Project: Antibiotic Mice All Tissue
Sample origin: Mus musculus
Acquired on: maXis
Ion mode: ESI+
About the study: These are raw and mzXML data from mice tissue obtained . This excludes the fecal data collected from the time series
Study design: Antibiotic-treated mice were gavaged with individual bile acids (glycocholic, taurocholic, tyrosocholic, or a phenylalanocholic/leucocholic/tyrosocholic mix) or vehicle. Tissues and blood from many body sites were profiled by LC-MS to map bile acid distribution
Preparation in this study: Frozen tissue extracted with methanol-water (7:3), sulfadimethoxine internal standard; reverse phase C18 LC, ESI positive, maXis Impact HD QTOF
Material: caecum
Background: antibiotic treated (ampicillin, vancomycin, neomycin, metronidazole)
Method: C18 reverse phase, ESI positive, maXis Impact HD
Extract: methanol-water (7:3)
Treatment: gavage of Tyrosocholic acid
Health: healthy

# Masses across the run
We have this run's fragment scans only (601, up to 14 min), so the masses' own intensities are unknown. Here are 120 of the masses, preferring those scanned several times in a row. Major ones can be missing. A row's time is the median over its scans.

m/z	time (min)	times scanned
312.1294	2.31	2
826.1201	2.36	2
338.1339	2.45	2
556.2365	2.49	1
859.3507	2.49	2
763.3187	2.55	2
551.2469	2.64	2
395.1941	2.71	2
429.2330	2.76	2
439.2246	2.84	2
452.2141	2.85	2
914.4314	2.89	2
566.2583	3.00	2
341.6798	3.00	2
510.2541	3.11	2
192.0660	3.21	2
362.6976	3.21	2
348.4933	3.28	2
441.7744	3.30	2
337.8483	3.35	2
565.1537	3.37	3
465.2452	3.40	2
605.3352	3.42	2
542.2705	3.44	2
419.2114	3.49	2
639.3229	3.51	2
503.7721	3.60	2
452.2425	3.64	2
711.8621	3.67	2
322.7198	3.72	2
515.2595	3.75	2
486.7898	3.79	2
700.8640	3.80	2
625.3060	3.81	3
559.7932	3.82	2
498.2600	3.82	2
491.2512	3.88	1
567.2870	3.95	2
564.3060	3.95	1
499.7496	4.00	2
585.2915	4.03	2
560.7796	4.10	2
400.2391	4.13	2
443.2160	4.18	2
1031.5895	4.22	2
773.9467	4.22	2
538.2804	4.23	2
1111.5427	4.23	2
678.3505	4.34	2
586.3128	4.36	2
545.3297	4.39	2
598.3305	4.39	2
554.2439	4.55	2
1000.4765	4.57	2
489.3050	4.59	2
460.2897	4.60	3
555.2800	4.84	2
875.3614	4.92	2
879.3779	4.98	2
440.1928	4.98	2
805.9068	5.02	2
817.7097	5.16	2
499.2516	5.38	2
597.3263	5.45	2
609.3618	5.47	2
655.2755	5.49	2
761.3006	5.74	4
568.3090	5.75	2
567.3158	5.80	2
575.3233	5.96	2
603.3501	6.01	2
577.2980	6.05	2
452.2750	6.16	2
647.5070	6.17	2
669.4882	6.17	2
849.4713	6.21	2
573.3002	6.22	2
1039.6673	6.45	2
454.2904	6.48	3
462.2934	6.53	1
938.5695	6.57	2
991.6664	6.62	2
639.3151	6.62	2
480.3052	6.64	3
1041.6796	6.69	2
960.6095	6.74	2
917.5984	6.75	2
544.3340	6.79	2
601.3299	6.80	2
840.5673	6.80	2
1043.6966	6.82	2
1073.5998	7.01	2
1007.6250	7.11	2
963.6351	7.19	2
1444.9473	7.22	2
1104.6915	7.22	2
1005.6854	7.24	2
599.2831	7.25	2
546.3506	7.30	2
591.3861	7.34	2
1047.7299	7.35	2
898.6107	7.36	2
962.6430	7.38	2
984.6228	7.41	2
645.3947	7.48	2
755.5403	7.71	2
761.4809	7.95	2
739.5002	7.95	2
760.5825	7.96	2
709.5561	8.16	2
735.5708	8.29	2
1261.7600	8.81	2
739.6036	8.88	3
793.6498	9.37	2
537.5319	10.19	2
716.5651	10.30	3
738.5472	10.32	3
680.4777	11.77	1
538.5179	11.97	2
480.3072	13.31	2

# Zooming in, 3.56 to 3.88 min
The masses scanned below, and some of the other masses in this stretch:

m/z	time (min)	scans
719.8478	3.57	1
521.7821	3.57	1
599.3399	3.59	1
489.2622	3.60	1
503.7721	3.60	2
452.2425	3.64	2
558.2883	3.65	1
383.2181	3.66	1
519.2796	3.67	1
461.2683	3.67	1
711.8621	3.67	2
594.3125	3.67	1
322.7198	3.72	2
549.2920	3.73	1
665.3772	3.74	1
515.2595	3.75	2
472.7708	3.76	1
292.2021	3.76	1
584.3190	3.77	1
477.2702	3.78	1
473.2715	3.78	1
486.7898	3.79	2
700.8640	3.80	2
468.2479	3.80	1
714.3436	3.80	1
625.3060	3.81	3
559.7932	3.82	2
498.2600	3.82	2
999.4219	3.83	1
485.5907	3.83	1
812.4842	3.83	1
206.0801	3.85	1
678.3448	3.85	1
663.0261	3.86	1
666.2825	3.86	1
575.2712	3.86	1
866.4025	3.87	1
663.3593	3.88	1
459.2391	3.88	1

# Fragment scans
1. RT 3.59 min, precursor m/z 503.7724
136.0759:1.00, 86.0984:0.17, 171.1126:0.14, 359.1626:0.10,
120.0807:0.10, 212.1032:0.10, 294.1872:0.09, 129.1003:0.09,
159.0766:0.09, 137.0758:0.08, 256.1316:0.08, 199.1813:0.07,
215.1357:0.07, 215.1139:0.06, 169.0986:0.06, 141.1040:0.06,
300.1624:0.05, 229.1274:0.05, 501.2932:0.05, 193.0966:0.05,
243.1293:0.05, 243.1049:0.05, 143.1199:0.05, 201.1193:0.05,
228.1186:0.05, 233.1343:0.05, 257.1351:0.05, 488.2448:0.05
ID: Low-mass fragments fit 136.0759 C8H10NO+. Commonly read as 136.0759 (tyrosine immonium), though other structures fit. No confident formula. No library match.

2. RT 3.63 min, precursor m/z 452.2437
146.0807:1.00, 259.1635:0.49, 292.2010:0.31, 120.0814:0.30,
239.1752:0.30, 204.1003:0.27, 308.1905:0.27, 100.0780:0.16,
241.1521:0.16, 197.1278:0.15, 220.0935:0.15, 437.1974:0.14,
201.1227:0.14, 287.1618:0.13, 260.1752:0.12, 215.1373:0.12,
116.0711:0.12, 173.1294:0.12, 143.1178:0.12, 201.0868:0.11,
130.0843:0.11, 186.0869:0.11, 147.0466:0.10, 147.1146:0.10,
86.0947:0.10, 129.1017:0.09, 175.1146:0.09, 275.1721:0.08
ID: Low-mass fragments fit 146.0807 C6H12NO3+, 116.0711 C5H10NO2+. No confident formula. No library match.

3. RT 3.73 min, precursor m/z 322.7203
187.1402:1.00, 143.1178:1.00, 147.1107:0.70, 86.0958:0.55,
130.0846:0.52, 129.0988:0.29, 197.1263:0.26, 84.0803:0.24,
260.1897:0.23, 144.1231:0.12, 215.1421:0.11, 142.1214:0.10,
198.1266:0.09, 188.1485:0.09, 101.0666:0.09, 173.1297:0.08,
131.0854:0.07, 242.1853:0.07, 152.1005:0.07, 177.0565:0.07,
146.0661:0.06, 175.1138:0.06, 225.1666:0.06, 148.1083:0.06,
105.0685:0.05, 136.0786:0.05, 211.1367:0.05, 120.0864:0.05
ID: Low-mass fragments fit 86.0958 C5H12N+, 84.0803 C5H10N+. Commonly read as 86.0958 (leucine or isoleucine immonium), 84.0803 (lysine or pipecolate immonium), though other structures fit. No confident formula. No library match.

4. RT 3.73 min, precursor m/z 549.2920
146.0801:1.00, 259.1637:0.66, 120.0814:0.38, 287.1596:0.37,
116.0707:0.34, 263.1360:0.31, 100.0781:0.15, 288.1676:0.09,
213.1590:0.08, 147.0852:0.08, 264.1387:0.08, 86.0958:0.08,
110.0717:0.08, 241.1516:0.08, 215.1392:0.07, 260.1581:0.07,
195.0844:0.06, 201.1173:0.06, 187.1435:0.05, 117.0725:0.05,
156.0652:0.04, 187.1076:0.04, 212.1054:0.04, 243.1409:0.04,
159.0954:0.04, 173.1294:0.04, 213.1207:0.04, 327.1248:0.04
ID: Ion formula probably C27H41N4O8+. (p = 0.63).
Annotated peaks: 86.0958: C5H12N+; 110.0717: C5H8N3+; 116.0707: C5H10NO2+; 146.0801: C6H12NO3+; 156.0652: C7H10NO3+; 187.1076: C8H15N2O3+; 187.1435: C9H19N2O2+; 212.1054: C14H14NO+; 213.1590: C11H21N2O2+; 215.1392: C10H19N2O3+; 241.1516: C7H21N4O5+; 259.1637: C12H23N2O4+; 260.1581: C11H22N3O4+; 287.1596: C13H23N2O5+

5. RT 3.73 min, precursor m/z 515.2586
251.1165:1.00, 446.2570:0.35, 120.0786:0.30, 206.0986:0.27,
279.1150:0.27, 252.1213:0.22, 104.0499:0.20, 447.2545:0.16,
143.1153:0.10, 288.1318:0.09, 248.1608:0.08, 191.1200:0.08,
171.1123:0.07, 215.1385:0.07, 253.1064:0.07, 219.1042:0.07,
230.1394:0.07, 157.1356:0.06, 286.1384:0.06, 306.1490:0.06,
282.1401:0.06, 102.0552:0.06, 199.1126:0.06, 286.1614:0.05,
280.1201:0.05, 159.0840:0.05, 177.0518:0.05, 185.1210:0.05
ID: Low-mass fragments fit 104.0499 C7H6N+, 102.0552 C4H8NO2+. No confident formula. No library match.

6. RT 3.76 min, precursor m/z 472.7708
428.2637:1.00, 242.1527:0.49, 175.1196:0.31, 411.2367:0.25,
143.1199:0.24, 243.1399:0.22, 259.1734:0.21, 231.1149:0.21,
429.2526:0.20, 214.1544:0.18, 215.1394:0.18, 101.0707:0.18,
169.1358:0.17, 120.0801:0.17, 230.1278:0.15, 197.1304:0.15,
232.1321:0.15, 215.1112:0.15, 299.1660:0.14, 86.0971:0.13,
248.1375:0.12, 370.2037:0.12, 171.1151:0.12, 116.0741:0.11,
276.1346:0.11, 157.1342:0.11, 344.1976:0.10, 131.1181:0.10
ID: Low-mass fragments fit 157.1342 C8H17N2O+, 131.1181 C6H15N2O+, 101.0707 C4H9N2O+, 86.0971 C5H12N+. No confident formula. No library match.

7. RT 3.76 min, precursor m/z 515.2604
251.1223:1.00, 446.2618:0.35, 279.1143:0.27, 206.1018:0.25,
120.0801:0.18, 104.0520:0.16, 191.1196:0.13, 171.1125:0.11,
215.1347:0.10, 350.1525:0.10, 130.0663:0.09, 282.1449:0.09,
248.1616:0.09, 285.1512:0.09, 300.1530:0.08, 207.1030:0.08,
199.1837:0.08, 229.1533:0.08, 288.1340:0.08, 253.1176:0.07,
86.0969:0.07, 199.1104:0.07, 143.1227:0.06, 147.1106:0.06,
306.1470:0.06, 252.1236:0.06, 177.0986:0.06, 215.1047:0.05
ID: Low-mass fragments fit 86.0969 C5H12N+. No confident formula. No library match.

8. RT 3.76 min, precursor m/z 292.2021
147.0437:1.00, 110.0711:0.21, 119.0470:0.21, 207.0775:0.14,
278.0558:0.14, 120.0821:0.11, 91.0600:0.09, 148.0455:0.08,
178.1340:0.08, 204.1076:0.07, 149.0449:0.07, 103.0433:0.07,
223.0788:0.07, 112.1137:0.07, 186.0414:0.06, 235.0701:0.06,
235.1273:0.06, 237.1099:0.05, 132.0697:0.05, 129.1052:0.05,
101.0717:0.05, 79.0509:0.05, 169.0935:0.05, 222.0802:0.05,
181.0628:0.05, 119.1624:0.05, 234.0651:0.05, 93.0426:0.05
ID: C16H26N3O2+; most likely C16H25N3O2 as [M+H]+. No structure assigned. A better scan would help confirm this. (p = 0.87).
Possible structures for C16H25N3O2 [M+H]+ (probability): p-Coumaroyl spermidine, NCCCNCCCCNC(=O)C=Cc1ccc(O)cc1: 14%; NCCCCNCCCNC(=O)C=Cc1ccc(O)cc1 (in silico): 13%; something else: 73%
Annotated peaks: 101.0717: C4H9N2O+; 110.0711: C5H8N3+; 119.0470: C6H5N3+•; 147.0437: C9H7O2+; 178.1340: C10H16N3+

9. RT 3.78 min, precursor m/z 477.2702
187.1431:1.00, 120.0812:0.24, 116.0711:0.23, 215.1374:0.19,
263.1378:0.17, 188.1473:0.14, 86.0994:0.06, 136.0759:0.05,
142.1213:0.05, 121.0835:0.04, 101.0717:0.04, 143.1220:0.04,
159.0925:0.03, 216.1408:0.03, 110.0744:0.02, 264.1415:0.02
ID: C24H37N4O6+; most likely C24H36N4O6 as [M+H]+. No structure assigned. (p = 0.97).
Possible structures for C24H36N4O6 [M+H]+ (probability): CCC(C)C(NC(=O)C(N)C(C)O)C(=O)NC(Cc1ccccc1)C(=O)N1CCCC1C(=O)O (in silico): 13%; CC(C)CC(NC(=O)C(N)C(C)O)C(=O)NC(Cc1ccccc1)C(=O)N1CCCC1C(=O)O (in silico): 8%; something else: 79%
Annotated peaks: 101.0717: C4H9N2O+; 116.0711: C5H10NO2+; 136.0759: C8H10NO+; 142.1213: C8H16NO+; 187.1431: C9H19N2O2+; 215.1374: C10H19N2O3+; 263.1378: C14H19N2O3+

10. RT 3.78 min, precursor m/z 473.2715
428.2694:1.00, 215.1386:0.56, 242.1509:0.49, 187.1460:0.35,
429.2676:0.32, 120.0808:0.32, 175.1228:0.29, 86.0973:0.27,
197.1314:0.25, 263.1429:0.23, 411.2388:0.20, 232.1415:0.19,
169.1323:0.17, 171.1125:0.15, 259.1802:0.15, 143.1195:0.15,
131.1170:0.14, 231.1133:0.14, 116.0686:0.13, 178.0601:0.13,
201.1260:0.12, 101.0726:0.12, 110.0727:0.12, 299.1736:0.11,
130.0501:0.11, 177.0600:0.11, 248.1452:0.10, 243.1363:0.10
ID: Low-mass fragments fit 130.0501 C5H8NO3+, 86.0973 C5H12N+. Commonly read as 86.0973 (leucine or isoleucine immonium), though other structures fit. No confident formula. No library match.

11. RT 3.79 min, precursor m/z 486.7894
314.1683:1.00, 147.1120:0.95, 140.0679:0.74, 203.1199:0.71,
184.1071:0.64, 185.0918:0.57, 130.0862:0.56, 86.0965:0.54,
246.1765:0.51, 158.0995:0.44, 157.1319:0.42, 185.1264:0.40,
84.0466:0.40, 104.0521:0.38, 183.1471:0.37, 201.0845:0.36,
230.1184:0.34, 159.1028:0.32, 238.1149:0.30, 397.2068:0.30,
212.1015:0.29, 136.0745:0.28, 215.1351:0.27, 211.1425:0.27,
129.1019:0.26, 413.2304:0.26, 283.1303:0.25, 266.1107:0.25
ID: Low-mass fragments fit 147.1120 C6H15N2O2+, 86.0965 C5H12N+. Commonly read as 86.0965 (leucine or isoleucine immonium), though other structures fit. No confident formula. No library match.

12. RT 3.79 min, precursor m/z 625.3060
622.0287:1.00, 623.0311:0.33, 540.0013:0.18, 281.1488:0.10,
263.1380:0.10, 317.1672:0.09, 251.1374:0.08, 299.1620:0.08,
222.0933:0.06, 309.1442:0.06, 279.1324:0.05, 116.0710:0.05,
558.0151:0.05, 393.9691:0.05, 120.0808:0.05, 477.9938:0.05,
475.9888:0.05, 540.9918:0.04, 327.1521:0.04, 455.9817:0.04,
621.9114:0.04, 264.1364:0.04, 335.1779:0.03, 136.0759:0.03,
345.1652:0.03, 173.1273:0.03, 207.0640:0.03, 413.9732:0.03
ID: C29H45N4O11+; most likely C29H44N4O11 as [M+H]+. No structure assigned. Much of the strong signal is not assigned to this ion.

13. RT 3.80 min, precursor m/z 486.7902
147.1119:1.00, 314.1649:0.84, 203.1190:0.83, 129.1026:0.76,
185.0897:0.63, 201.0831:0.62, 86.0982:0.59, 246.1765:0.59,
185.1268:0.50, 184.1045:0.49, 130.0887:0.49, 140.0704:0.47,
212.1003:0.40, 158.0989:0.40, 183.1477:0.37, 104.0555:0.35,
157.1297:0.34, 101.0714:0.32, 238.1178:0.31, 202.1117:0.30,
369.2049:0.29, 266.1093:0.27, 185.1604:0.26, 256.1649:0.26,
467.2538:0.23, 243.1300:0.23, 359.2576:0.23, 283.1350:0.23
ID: Low-mass fragments fit 147.1119 C6H15N2O2+, 129.1026 C6H13N2O+, 101.0714 C4H9N2O+. No confident formula. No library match.

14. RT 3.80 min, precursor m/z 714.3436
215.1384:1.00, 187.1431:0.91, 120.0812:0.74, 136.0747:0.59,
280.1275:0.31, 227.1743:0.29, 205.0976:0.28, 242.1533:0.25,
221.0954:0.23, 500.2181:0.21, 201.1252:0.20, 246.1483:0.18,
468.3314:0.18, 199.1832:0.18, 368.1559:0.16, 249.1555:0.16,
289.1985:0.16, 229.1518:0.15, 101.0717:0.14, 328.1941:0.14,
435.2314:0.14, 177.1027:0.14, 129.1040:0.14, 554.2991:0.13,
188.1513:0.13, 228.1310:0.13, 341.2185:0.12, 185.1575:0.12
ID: C34H48N7O10+; most likely C34H47N7O10 as [M+H]+. No structure assigned. (p = 0.83).
Annotated peaks: 101.0717: C4H9N2O+; 136.0747: C8H10NO+; 177.1027: C10H13N2O+; 187.1431: C9H19N2O2+; 205.0976: C11H13N2O2+; 215.1384: C10H19N2O3+; 221.0954: C16H13O+; 227.1743: C12H23N2O2+; 228.1310: C5H18N5O5+; 242.1533: C16H20NO+; 246.1483: C15H20NO2+; 249.1555: C9H21N4O4+

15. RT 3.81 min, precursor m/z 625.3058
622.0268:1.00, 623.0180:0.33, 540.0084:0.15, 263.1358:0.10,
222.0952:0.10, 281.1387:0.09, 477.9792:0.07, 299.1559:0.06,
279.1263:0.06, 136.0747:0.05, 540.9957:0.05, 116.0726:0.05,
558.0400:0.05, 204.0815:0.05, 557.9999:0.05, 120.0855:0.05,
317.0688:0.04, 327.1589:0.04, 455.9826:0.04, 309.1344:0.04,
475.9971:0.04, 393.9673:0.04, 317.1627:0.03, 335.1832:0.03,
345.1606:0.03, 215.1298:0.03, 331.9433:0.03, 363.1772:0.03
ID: Ion formula probably C29H45N4O11+. A better scan would help confirm this. Much of the strong signal is not assigned to this ion.

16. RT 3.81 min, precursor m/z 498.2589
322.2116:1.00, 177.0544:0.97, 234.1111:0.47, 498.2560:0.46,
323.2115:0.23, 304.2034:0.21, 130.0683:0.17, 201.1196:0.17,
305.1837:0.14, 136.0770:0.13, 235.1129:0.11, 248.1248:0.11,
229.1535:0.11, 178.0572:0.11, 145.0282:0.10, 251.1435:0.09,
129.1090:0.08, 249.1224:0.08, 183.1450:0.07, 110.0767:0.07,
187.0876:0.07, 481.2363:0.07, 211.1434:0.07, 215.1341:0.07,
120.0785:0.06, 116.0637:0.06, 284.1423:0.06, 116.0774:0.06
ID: [M+H]+ of C27H35N3O6; best candidate, uncertain: Di-feruloyl-spermidine, COc1cc(C=CC(=O)NCCCCNCCCNC(=O)C=Cc2ccc(O)c(OC)c2)ccc1O. (p = 0.55).
Possible structures for C27H35N3O6 [M+H]+ (probability): Di-feruloyl-spermidine, COc1cc(C=CC(=O)NCCCCNCCCNC(=O)C=Cc2ccc(O)c(OC)c2)ccc1O: 55%; COc1cc(C=CC(=O)NCCCCN(CCCN)C(=O)C=Cc2ccc(O)c(OC)c2)ccc1O: 26%; COc1cc(C=CC(=O)NCCCN(CCCCN)C(=O)C=Cc2ccc(O)c(OC)c2)ccc1O: 9%; COc1cc(C=CC(=O)N(CCCCNCCCN)C(=O)C=Cc2ccc(O)c(OC)c2)ccc1O: 4%; something else: 6%
Annotated peaks: 145.0282: C9H5O2+; 177.0544: C10H9O3+; 211.1434: C11H19N2O2+; 229.1535: C11H21N2O3+; 234.1111: C13H16NO3+; 249.1224: C13H17N2O3+; 251.1435: C18H19O+; 304.2034: C22H26N+; 305.1837: C17H25N2O3+; 322.2116: C17H28N3O3+; 323.2115: C21H27N2O+; 498.2560: precursor

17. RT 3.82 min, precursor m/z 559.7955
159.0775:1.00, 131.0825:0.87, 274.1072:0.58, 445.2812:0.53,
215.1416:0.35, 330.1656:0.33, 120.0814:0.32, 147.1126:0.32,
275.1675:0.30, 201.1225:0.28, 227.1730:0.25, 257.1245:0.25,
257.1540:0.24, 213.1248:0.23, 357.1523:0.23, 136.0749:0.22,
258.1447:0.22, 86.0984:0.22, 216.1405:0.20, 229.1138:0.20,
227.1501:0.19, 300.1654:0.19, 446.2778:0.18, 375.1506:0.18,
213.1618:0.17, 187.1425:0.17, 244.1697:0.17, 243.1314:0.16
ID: No confident formula. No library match.

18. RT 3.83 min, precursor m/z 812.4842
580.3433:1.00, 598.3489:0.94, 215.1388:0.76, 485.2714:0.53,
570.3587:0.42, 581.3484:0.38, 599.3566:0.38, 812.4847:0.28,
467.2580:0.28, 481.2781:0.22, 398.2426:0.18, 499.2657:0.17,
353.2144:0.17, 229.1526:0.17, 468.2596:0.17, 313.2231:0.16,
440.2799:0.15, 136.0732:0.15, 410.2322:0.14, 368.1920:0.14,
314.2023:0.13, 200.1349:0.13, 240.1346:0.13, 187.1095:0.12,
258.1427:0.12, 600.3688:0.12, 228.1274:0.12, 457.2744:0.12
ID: No confident formula. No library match.

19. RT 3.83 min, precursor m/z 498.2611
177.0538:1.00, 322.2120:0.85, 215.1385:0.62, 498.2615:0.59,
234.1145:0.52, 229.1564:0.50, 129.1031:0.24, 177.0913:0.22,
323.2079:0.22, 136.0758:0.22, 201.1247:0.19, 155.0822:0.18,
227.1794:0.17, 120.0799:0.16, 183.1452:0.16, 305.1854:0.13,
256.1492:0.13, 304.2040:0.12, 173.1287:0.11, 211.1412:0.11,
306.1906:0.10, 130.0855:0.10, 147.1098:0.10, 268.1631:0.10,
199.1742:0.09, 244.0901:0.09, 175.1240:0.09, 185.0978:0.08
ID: Likely Di-feruloyl-spermidine, COc1cc(C=CC(=O)NCCCCNCCCNC(=O)C=Cc2ccc(O)c(OC)c2)ccc1O or a close isomer (C27H35N3O6, [M+H]+). A better scan would help confirm this. (p = 0.76).
Possible structures for C27H35N3O6 [M+H]+ (probability): Di-feruloyl-spermidine, COc1cc(C=CC(=O)NCCCCNCCCNC(=O)C=Cc2ccc(O)c(OC)c2)ccc1O: 44%; COc1cc(C=CC(=O)NCCCN(CCCCN)C(=O)C=Cc2ccc(O)c(OC)c2)ccc1O: 8%; COc1cc(C=CC(=O)NCCCCN(CCCN)C(=O)C=Cc2ccc(O)c(OC)c2)ccc1O: 6%; COc1cc(C=CC(=O)N(CCCCNCCCN)C(=O)C=Cc2ccc(O)c(OC)c2)ccc1O: 3%; something else: 39%
Annotated peaks: 130.0855: C6H12NO2+; 136.0758: C8H10NO+; 155.0822: C7H11N2O2+; 173.1287: C8H17N2O2+; 177.0538: C10H9O3+; 177.0913: C11H13O2+; 201.1247: C12H15N3+•; 215.1385: C10H19N2O3+; 227.1794: C17H23+; 234.1145: C16H14N2+•; 244.0901: C9H14N3O5+; 256.1492: C8H22N3O6+; 268.1631: C13H22N3O3+; 304.2040: C22H26N+; 305.1854: C17H25N2O3+; 306.1906: C14H28NO6+; 322.2120: C17H28N3O3+; 323.2079: C18H29NO4+•; 498.2615: precursor

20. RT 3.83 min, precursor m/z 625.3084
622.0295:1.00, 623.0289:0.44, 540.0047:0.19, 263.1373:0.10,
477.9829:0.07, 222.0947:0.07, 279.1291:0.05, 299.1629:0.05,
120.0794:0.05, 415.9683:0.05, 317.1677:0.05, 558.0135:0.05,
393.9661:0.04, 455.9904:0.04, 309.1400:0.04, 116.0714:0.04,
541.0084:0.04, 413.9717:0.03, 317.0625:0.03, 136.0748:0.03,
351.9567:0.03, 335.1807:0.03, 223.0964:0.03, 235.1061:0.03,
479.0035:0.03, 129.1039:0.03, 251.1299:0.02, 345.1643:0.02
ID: C29H45N4O11+; most likely C29H44N4O11 as [M+H]+. No structure assigned. Much of the strong signal is not assigned to this ion.

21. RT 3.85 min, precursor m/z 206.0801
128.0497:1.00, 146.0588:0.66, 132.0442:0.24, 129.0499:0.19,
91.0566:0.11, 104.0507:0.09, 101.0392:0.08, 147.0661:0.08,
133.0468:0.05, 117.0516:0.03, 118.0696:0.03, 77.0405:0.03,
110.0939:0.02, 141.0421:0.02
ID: [M+H]+ of C11H11NO3; best candidate, uncertain: Methyl oxindole-3-acetate, COC(=O)CC1C(=O)Nc2ccccc21. (p = 0.67).
Possible structures for C11H11NO3 [M+H]+ (probability): Methyl oxindole-3-acetate, COC(=O)CC1C(=O)Nc2ccccc21: 67%; 2-(4-oxo-2,3-dihydro-1H-quinolin-2-yl)acetic acid, O=C(O)CC1CC(=O)c2ccccc2N1: 4%; something else: 29%
Annotated peaks: 101.0392: C8H5+; 128.0497: C9H6N+ (C2H6O3 lost); 132.0442: C8H6NO+ (C3H6O2 lost); 146.0588: C9H8NO+ (C2H4O2 lost)

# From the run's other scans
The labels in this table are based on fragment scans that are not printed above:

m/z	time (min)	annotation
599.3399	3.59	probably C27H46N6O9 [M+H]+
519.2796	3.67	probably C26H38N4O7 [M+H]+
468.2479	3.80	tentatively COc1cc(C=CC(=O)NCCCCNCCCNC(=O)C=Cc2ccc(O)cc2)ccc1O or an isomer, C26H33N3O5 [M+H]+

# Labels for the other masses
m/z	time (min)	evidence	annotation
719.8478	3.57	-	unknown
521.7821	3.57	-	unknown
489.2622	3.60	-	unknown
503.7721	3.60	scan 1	unknown
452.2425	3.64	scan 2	unknown
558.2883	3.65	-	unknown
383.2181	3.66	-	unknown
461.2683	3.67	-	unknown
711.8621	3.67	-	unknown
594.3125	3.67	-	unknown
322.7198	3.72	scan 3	unknown
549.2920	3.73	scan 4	tentatively C27H41N4O8+
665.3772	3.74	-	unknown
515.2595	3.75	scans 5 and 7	unknown
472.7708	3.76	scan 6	unknown
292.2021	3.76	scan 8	probably C16H25N3O2 [M+H]+
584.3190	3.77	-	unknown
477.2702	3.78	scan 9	probably C24H36N4O6 [M+H]+
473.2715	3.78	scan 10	unknown
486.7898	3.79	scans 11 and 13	unknown
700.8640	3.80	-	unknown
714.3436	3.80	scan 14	probably C34H47N7O10 [M+H]+
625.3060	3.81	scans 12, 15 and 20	probably C29H44N4O11 [M+H]+ (the spectrum may be mixed)
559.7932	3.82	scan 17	unknown
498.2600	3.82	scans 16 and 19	likely Di-feruloyl-spermidine or an isomer, C27H35N3O6 [M+H]+
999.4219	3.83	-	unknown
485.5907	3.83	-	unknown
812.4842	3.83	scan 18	unknown
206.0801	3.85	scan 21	tentatively Methyl oxindole-3-acetate, C11H11NO3 [M+H]+
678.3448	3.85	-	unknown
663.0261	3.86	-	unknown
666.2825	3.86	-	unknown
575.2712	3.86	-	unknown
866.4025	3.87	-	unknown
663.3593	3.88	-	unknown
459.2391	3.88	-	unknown